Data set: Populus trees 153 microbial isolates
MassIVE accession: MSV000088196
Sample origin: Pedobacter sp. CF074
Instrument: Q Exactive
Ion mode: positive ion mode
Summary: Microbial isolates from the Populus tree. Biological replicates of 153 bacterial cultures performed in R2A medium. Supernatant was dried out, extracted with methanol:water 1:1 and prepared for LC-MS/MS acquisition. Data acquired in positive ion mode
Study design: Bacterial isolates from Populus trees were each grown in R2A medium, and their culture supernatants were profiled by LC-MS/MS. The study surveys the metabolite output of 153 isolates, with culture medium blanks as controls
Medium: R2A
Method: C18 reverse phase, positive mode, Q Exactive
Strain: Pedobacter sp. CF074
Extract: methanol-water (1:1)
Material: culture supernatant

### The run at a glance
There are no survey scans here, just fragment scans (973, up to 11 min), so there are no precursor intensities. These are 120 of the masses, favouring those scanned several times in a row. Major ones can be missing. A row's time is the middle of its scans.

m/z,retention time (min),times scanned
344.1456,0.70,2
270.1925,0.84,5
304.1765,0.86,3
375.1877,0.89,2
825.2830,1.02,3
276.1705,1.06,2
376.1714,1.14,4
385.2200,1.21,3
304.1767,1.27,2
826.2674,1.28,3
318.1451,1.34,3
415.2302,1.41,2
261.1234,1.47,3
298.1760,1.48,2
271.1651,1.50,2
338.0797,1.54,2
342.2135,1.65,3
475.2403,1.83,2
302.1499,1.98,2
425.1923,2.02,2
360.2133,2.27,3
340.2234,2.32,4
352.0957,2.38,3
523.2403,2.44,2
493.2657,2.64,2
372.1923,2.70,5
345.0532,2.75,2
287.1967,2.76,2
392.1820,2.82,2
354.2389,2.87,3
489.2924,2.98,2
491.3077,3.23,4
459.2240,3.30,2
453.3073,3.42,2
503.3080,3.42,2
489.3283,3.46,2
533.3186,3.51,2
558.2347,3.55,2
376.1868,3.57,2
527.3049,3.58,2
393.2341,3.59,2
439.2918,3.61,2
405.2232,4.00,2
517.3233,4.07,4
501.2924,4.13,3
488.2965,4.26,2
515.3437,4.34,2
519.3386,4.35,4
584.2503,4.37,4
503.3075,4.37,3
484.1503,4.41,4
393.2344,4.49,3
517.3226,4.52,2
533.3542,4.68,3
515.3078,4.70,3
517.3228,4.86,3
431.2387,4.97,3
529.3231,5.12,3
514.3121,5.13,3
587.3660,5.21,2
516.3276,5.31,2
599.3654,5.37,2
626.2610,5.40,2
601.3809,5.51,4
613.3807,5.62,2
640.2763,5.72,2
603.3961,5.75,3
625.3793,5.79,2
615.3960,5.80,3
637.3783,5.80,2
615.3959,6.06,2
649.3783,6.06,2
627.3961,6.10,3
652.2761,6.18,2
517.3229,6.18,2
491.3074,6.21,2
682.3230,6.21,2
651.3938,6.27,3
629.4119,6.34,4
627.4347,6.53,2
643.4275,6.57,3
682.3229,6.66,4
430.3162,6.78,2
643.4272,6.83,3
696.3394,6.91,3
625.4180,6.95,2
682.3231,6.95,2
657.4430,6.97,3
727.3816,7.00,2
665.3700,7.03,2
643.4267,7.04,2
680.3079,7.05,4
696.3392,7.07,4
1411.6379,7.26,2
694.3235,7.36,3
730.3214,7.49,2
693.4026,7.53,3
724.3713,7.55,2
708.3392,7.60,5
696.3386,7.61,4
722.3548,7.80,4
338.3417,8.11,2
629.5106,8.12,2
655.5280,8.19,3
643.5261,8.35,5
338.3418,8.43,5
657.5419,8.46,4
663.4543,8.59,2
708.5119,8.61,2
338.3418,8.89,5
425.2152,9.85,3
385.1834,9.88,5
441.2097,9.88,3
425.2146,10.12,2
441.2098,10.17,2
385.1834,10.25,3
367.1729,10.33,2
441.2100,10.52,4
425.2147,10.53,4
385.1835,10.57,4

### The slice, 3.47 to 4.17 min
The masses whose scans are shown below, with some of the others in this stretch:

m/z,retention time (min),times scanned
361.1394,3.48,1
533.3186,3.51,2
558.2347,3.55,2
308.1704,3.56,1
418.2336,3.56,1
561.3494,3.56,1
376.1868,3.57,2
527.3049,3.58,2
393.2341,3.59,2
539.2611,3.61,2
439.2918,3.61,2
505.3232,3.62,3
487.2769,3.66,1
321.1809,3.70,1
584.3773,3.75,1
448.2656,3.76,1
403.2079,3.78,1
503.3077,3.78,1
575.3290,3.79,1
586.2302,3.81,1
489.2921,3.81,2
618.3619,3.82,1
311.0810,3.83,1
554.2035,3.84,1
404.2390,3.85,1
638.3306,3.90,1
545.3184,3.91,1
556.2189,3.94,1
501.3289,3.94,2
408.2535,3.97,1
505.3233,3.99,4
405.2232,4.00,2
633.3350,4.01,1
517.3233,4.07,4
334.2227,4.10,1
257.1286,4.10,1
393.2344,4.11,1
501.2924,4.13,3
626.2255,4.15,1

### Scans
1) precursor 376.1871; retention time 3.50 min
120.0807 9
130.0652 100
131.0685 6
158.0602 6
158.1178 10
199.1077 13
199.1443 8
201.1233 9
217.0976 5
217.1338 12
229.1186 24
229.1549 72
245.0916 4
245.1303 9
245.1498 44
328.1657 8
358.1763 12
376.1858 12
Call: Ion C19H26N3O5+, likely [M+H]+ of C19H25N3O5; structure open.
Peak formulas, by exact mass:
376.1858 C19H26N3O5+ (precursor)
358.1763 C19H24N3O4+
328.1657 C18H22N3O3+
245.1498 C11H21N2O4+
245.0916 C13H13N2O3+
229.1549 C11H21N2O3+
229.1186 C10H17N2O4+
217.1338 C13H17N2O+
217.0976 C12H13N2O2+
201.1233 C9H17N2O3+
199.1443 C10H19N2O2+
199.1077 C9H15N2O3+
158.1178 C8H16NO2+
158.0602 C10H8NO+
130.0652 C9H8N+
120.0807 C8H10N+

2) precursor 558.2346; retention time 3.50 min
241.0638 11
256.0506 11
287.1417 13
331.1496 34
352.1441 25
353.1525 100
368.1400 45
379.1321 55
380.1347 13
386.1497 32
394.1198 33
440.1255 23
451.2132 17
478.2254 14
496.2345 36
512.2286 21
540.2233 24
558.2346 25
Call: Precursor loses H2O to 540.2233, CH2O2 to 512.2286.

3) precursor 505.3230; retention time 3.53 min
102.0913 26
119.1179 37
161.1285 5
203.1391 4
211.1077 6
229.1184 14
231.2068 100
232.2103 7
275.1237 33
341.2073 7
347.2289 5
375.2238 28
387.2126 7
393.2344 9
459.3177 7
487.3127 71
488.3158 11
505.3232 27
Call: Ion C23H45N4O8+, likely [M+H]+ of C23H44N4O8; structure open.
Peak formulas, by exact mass:
505.3232 C23H45N4O8+ (precursor)
487.3127 C23H43N4O7+
459.3177 C22H43N4O6+
393.2344 C16H33N4O7+
387.2126 C18H31N2O7+
375.2238 C16H31N4O6+
347.2289 C15H31N4O5+
341.2073 C17H29N2O5+
275.1237 C11H19N2O6+
231.2068 C12H27N2O2+
229.1184 C10H17N2O4+
211.1077 C10H15N2O3+
203.1391 C9H19N2O3+
161.1285 C7H17N2O2+
119.1179 C5H15N2O+
102.0913 C5H12NO+

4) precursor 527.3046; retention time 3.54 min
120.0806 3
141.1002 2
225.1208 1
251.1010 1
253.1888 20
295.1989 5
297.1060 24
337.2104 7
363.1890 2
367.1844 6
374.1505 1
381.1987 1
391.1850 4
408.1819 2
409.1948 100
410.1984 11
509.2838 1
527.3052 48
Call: Ion C23H44N4NaO8+, likely [M+Na]+ of C23H44N4O8; structure open. This ion alone may not settle the call.
Peak formulas, by exact mass:
527.3052 C23H44N4NaO8+ (precursor)
409.1948 C18H30N2NaO7+
367.1844 C16H28N2NaO6+
337.2104 C16H30N2NaO4+
297.1060 C11H18N2NaO6+
295.1989 C14H28N2NaO3+
253.1888 C12H26N2NaO2+

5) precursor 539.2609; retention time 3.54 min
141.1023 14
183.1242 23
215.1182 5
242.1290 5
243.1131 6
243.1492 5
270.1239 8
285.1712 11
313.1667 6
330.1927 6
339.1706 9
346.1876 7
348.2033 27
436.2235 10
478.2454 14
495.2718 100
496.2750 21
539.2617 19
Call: Ion C27H35N6O6+, likely [M+H]+ of C27H34N6O6; structure open.
Peak formulas, by exact mass:
539.2617 C27H35N6O6+ (precursor)
495.2718 C26H35N6O4+
478.2454 C26H32N5O4+
436.2235 C25H30N3O4+
348.2033 C17H26N5O3+
346.1876 C17H24N5O3+
339.1706 C20H23N2O3+
330.1927 C17H24N5O2+
313.1667 C17H21N4O2+
285.1712 C16H21N4O+
270.1239 C15H16N3O2+
243.1492 C15H19N2O+
243.1131 C14H15N2O2+
242.1290 C14H16N3O+
215.1182 C13H15N2O+
183.1242 C8H15N4O+
141.1023 C7H13N2O+

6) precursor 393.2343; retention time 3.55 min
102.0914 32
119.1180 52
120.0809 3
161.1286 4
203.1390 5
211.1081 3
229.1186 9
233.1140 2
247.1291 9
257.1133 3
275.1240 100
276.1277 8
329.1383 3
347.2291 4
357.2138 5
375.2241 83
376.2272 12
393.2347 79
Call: Level 4: C16H32N4O7 | [M+H]+.
Peak formulas, by exact mass:
393.2347 C16H33N4O7+ (precursor)
375.2241 C16H31N4O6+
357.2138 C16H29N4O5+
347.2291 C15H31N4O5+
275.1240 C11H19N2O6+
247.1291 C10H19N2O5+
229.1186 C10H17N2O4+
203.1390 C9H19N2O3+
119.1180 C5H15N2O+
102.0914 C5H12NO+

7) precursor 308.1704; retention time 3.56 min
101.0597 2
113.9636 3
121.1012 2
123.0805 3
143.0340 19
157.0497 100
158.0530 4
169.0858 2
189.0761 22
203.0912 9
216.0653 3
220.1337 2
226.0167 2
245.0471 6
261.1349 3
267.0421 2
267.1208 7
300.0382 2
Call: Ion C13H26NO7+, likely [M+NH4]+ of C13H22O7; structure open.
Peak formulas, by exact mass:
203.0912 C9H15O5+
189.0761 C8H13O5+
157.0497 C7H9O4+
143.0340 C6H7O4+

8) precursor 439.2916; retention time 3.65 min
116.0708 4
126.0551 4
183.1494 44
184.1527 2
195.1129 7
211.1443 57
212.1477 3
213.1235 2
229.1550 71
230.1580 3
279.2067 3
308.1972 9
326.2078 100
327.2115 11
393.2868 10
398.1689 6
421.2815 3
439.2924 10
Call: Ion C22H39N4O5+, likely [M+H]+ of C22H38N4O5; structure open.
Structure candidates for C22H38N4O5 [M+H]+, most likely first:
CC(C)CC(N)C(=O)N1CCCC1C(=O)N1CCCC1C(=O)NC(CC(C)C)C(=O)O 0.09
CCC(C)C(N)C(=O)N1CCCC1C(=O)N1CCCC1C(=O)NC(CC(C)C)C(=O)O (in silico) 0.07
CCC(C)C(NC(=O)C1CCCN1C(=O)C1CCCN1C(=O)C(N)CC(C)C)C(=O)O (in silico) 0.04
CCC(C)C(N)C(=O)N1CCCC1C(=O)N1CCCC1C(=O)NC(C(=O)O)C(C)CC (in silico) 0.04
other 0.76
Peak formulas, by exact mass:
439.2924 C22H39N4O5+ (precursor)
393.2868 C21H37N4O3+
326.2078 C16H28N3O4+
308.1972 C16H26N3O3+
229.1550 C11H21N2O3+
211.1443 C11H19N2O2+
195.1129 C10H15N2O2+
183.1494 C10H19N2O+
126.0551 C6H8NO2+
116.0708 C5H10NO2+

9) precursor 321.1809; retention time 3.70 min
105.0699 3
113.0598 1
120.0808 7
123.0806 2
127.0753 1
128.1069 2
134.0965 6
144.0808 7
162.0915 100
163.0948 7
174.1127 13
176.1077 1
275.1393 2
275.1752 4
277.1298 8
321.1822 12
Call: Ion C17H25N2O4+, likely [M+H]+ of C17H24N2O4; structure open. Likely class: Carboxylic acids and derivatives.
Peak formulas, by exact mass:
321.1822 C17H25N2O4+ (precursor)
174.1127 C8H16NO3+
162.0915 C10H12NO+
144.0808 C10H10N+
134.0965 C9H12N+
120.0808 C8H10N+

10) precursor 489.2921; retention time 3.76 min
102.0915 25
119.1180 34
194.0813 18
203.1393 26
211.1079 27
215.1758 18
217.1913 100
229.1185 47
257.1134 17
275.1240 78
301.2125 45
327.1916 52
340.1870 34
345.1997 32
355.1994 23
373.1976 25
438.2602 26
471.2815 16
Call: Ion C22H41N4O8+, likely [M+H]+ of C22H40N4O8; structure open.
Peak formulas, by exact mass:
471.2815 C22H39N4O7+
373.1976 C17H29N2O7+
355.1994 C18H29NO6+•
340.1870 C16H26N3O5+
327.1916 C16H27N2O5+
301.2125 C15H29N2O4+
275.1240 C11H19N2O6+
257.1134 C11H17N2O5+
229.1185 C10H17N2O4+
217.1913 C11H25N2O2+
215.1758 C11H23N2O2+
211.1079 C10H15N2O3+
203.1393 C9H19N2O3+
194.0813 C10H12NO3+
119.1180 C5H15N2O+
102.0915 C5H12NO+

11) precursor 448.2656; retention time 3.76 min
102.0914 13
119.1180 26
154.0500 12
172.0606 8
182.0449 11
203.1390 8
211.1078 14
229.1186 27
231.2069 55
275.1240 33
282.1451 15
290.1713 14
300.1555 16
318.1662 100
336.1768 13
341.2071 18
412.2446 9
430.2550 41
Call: Ion C20H38N3O8+, likely [M+H]+ of C20H37N3O8; structure open.
Peak formulas, by exact mass:
430.2550 C20H36N3O7+
412.2446 C20H34N3O6+
341.2071 C17H29N2O5+
336.1768 C13H26N3O7+
318.1662 C13H24N3O6+
300.1555 C13H22N3O5+
290.1713 C12H24N3O5+
275.1240 C11H19N2O6+
231.2069 C12H27N2O2+
229.1186 C10H17N2O4+
211.1078 C10H15N2O3+
203.1390 C9H19N2O3+
182.0449 C8H8NO4+
172.0606 C7H10NO4+
154.0500 C7H8NO3+
119.1180 C5H15N2O+
102.0914 C5H12NO+

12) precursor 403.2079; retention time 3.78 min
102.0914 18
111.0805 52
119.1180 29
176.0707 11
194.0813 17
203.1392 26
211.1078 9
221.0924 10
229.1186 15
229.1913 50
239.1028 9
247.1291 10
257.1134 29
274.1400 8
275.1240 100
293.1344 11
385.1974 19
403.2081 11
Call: Ion C18H31N2O8+, likely [M+H]+ of C18H30N2O8; structure open.
Peak formulas, by exact mass:
403.2081 C18H31N2O8+ (precursor)
385.1974 C18H29N2O7+
293.1344 C11H21N2O7+
275.1240 C11H19N2O6+
257.1134 C11H17N2O5+
247.1291 C10H19N2O5+
239.1028 C11H15N2O4+
229.1913 C12H25N2O2+
229.1186 C10H17N2O4+
221.0924 C11H13N2O3+
211.1078 C10H15N2O3+
203.1392 C9H19N2O3+
194.0813 C10H12NO3+
176.0707 C10H10NO2+
119.1180 C5H15N2O+
111.0805 C7H11O+
102.0914 C5H12NO+

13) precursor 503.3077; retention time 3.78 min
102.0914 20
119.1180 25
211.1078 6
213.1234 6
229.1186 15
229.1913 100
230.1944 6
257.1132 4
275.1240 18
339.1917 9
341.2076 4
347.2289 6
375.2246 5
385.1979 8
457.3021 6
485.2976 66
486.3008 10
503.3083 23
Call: Ion C23H43N4O8+, likely [M+H]+ of C23H42N4O8; structure open.
Peak formulas, by exact mass:
503.3083 C23H43N4O8+ (precursor)
485.2976 C23H41N4O7+
457.3021 C22H41N4O6+
385.1979 C18H29N2O7+
375.2246 C16H31N4O6+
347.2289 C15H31N4O5+
341.2076 C17H29N2O5+
339.1917 C17H27N2O5+
275.1240 C11H19N2O6+
257.1132 C11H17N2O5+
229.1913 C12H25N2O2+
229.1186 C10H17N2O4+
213.1234 C10H17N2O3+
211.1078 C10H15N2O3+
119.1180 C5H15N2O+
102.0914 C5H12NO+

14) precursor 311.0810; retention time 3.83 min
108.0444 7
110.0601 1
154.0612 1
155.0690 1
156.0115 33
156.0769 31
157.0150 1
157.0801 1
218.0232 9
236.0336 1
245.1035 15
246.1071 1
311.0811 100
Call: Neutral formula C12H14N4O4S ([M+H]+); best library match Sulfadimethoxine, SMILES COc1cc(NS(=O)(=O)c2ccc(N)cc2)nc(OC)n1.
Peak formulas, by exact mass:
311.0811 C12H15N4O4S+ (precursor)
245.1035 C12H13N4O2+
218.0232 C6H8N3O4S+ (*S(=O)(=O)Nc1cc(OC)nc(OC)n1)
156.0769 C6H10N3O2+ (*Nc1cc(OC)nc(OC)n1)
156.0115 C6H6NO2S+ (*S(=O)(=O)c1ccc(N)cc1)
108.0444 C6H6NO+

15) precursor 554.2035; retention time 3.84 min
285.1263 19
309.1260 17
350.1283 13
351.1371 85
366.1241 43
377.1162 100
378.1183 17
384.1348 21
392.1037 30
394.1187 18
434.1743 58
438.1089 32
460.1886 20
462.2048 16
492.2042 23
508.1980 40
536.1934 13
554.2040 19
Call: Precursor loses H2O to 536.1934, CH2O2 to 508.1980.

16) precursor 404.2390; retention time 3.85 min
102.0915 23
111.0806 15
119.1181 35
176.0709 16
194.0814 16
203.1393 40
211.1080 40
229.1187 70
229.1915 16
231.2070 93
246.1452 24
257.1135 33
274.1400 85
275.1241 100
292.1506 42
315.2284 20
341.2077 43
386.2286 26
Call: Ion formula probably C18H34N3O7+.
Peak formulas, by exact mass:
386.2286 C18H32N3O6+
341.2077 C17H29N2O5+
315.2284 C16H31N2O4+
292.1506 C11H22N3O6+
275.1241 C11H19N2O6+
274.1400 C11H20N3O5+
257.1135 C11H17N2O5+
246.1452 C10H20N3O4+
231.2070 C12H27N2O2+
229.1915 C12H25N2O2+
229.1187 C10H17N2O4+
211.1080 C10H15N2O3+
203.1393 C9H19N2O3+
194.0814 C10H12NO3+
176.0709 C10H10NO2+
119.1181 C5H15N2O+
111.0806 C7H11O+
102.0915 C5H12NO+

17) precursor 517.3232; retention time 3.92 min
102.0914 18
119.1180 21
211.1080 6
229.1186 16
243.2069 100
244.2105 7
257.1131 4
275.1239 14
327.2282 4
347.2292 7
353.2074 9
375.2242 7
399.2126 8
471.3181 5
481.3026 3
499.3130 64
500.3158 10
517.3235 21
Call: Ion C24H45N4O8+, likely [M+H]+ of C24H44N4O8; structure open. Likely class: Fatty Acyls.
Peak formulas, by exact mass:
517.3235 C24H45N4O8+ (precursor)
499.3130 C24H43N4O7+
471.3181 C23H43N4O6+
399.2126 C19H31N2O7+
375.2242 C16H31N4O6+
353.2074 C18H29N2O5+
347.2292 C15H31N4O5+
327.2282 C17H31N2O4+
275.1239 C11H19N2O6+
257.1131 C11H17N2O5+
243.2069 C13H27N2O2+
229.1186 C10H17N2O4+
211.1080 C10H15N2O3+
119.1180 C5H15N2O+
102.0914 C5H12NO+

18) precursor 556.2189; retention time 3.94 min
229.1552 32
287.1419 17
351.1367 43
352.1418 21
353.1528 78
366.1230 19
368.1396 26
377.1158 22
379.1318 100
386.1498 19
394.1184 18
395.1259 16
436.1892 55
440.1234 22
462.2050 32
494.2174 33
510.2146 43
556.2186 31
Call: Precursor loses CH2O2 to 510.2146.

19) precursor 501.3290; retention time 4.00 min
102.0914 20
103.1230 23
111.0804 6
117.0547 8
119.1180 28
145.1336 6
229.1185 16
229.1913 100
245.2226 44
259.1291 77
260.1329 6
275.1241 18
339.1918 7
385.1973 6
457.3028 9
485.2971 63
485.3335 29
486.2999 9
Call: Low-mass fragments fit 145.1336 C7H17N2O+, 119.1180 C5H15N2O+, 117.0547 C5H9O3+, 111.0804 C7H11O+, 103.1230 C5H15N2+, 102.0914 C5H12NO+. Tentative formulas, best first: C24H45N4O7+ 0.22.

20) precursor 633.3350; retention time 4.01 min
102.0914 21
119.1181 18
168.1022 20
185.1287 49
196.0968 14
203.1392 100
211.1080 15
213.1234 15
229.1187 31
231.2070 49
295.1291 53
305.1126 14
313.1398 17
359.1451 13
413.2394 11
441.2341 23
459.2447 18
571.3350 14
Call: Low-mass fragments fit 168.1022 C9H14NO2+, 119.1181 C5H15N2O+, 102.0914 C5H12NO+. Tentative formulas, best first: C28H49N4O12+ 0.09.

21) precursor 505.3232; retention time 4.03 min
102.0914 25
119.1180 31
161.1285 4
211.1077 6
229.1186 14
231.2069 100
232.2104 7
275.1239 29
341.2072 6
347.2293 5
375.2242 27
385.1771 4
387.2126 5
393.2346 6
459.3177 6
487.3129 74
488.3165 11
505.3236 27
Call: Ion C23H45N4O8+, likely [M+H]+ of C23H44N4O8; structure open. Likely class: Fatty Acyls.
Peak formulas, by exact mass:
505.3236 C23H45N4O8+ (precursor)
487.3129 C23H43N4O7+
459.3177 C22H43N4O6+
393.2346 C16H33N4O7+
387.2126 C18H31N2O7+
375.2242 C16H31N4O6+
347.2293 C15H31N4O5+
341.2072 C17H29N2O5+
275.1239 C11H19N2O6+
231.2069 C12H27N2O2+
229.1186 C10H17N2O4+
211.1077 C10H15N2O3+
119.1180 C5H15N2O+
102.0914 C5H12NO+

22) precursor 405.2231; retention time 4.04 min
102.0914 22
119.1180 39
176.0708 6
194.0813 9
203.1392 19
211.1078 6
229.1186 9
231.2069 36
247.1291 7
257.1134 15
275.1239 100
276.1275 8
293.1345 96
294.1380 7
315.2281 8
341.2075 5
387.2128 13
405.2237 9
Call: Ion C18H33N2O8+, likely [M+H]+ of C18H32N2O8; structure open.
Peak formulas, by exact mass:
405.2237 C18H33N2O8+ (precursor)
387.2128 C18H31N2O7+
341.2075 C17H29N2O5+
315.2281 C16H31N2O4+
293.1345 C11H21N2O7+
275.1239 C11H19N2O6+
257.1134 C11H17N2O5+
247.1291 C10H19N2O5+
231.2069 C12H27N2O2+
229.1186 C10H17N2O4+
211.1078 C10H15N2O3+
203.1392 C9H19N2O3+
194.0813 C10H12NO3+
176.0708 C10H10NO2+
119.1180 C5H15N2O+
102.0914 C5H12NO+

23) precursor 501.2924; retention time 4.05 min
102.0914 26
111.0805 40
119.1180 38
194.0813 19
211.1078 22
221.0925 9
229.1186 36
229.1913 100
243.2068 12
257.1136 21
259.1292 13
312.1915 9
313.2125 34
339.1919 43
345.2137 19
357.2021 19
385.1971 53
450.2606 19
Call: Tentative formulas, best first: C23H41N4O8+ 0.65. Top candidate: [M+H]+ of C23H40N4O8. Assuming C23H41N4O8+: assigned product ions: 385.1971 C18H29N2O7+, 357.2021 C17H29N2O6+, 345.2137 C15H29N4O5+, 339.1919 C17H27N2O5+, 313.2125 C16H29N2O4+, 312.1915 C15H26N3O4+, 259.1292 C11H19N2O5+, 257.1136 C11H17N2O5+, 243.2068 C13H27N2O2+, 229.1913 C12H25N2O2+, 229.1186 C10H17N2O4+, 221.0925 C11H13N2O3+, 211.1078 C10H15N2O3+, 194.0813 C10H12NO3+, 119.1180 C5H15N2O+, 111.0805 C7H11O+, 102.0914 C5H12NO+.

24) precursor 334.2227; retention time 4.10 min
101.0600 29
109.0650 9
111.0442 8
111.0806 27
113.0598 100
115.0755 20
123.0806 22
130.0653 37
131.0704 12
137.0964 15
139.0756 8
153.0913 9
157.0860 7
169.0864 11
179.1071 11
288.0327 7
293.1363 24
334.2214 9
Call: The ion is C16H32NO6+.
Peak formulas, by exact mass:
334.2214 C16H32NO6+ (precursor)
179.1071 C11H15O2+
169.0864 C9H13O3+
157.0860 C8H13O3+
153.0913 C9H13O2+
139.0756 C8H11O2+
137.0964 C9H13O+
123.0806 C8H11O+
115.0755 C6H11O2+
113.0598 C6H9O2+
111.0806 C7H11O+
111.0442 C6H7O2+
109.0650 C7H9O+
101.0600 C5H9O2+

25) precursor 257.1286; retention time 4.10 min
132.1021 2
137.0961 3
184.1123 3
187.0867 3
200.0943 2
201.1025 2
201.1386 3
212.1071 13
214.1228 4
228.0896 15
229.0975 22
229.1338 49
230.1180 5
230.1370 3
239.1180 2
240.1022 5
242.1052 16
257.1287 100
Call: The ion is C15H17N2O2+.
Peak formulas, by exact mass:
257.1287 C15H17N2O2+ (precursor)
242.1052 C14H14N2O2+•
240.1022 C15H14NO2+
239.1180 C15H15N2O+
230.1180 C14H16NO2+
229.1338 C14H17N2O+
229.0975 C13H13N2O2+
228.0896 C13H12N2O2+•
214.1228 C14H16NO+
212.1071 C14H14NO+
201.1386 C13H17N2+
187.0867 C11H11N2O+
184.1123 C13H14N+
137.0961 C9H13O+

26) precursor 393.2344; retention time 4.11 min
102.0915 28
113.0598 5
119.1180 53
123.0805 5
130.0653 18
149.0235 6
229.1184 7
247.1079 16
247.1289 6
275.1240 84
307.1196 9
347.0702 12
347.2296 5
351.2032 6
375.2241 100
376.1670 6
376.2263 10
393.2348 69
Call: Level 4: C16H32N4O7 | [M+H]+.
Peak formulas, by exact mass:
393.2348 C16H33N4O7+ (precursor)
375.2241 C16H31N4O6+
347.2296 C15H31N4O5+
275.1240 C11H19N2O6+
247.1289 C10H19N2O5+
247.1079 C13H15N2O3+
229.1184 C10H17N2O4+
149.0235 C8H5O3+
130.0653 C9H8N+
123.0805 C8H11O+
119.1180 C5H15N2O+
113.0598 C6H9O2+
102.0915 C5H12NO+

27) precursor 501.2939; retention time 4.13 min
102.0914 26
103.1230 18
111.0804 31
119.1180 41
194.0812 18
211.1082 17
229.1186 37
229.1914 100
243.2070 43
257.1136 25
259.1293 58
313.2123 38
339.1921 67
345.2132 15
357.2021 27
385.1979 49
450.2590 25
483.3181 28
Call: Low-mass fragments fit 119.1180 C5H15N2O+, 111.0804 C7H11O+, 103.1230 C5H15N2+, 102.0914 C5H12NO+. Tentative formulas, best first: C23H41N4O8+ 0.10.

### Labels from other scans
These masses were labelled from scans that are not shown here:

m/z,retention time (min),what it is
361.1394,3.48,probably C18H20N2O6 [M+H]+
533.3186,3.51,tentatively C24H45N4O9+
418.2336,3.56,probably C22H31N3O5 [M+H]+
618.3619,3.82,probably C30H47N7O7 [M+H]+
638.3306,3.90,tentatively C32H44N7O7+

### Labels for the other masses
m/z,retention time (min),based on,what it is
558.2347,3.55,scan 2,unassigned
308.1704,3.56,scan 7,probably C13H22O7 [M+NH4]+
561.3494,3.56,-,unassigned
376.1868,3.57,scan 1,probably C19H25N3O5 [M+H]+
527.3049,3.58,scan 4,probably C23H44N4O8 [M+Na]+
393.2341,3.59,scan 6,probably C16H32N4O7 [M+H]+
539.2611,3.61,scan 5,probably C27H34N6O6 [M+H]+
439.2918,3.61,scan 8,probably C22H38N4O5 [M+H]+
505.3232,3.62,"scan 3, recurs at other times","probably C23H44N4O8 [M+H]+ (perhaps background, or a peak's tail)"
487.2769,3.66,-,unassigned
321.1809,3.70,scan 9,probably C17H24N2O4 [M+H]+
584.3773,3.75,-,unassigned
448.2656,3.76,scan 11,probably C20H37N3O8 [M+H]+
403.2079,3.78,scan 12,probably C18H30N2O8 [M+H]+
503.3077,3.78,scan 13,probably C23H42N4O8 [M+H]+
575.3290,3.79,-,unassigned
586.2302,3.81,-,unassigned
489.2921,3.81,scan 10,probably C22H40N4O8 [M+H]+
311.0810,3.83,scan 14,"putatively Sulfadimethoxine, C12H14N4O4S [M+H]+, often an added standard"
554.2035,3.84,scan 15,unassigned
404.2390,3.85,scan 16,tentatively C18H34N3O7+
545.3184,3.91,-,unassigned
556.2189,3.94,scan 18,unassigned
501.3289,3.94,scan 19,unassigned
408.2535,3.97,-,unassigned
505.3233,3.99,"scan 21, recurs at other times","probably C23H44N4O8 [M+H]+ (perhaps background, or a peak's tail)"
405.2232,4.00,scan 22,probably C18H32N2O8 [M+H]+
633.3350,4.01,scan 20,unassigned
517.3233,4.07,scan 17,probably C24H44N4O8 [M+H]+
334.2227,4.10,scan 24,C16H32NO6+
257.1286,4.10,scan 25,C15H17N2O2+
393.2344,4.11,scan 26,probably C16H32N4O7 [M+H]+
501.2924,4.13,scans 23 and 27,unassigned
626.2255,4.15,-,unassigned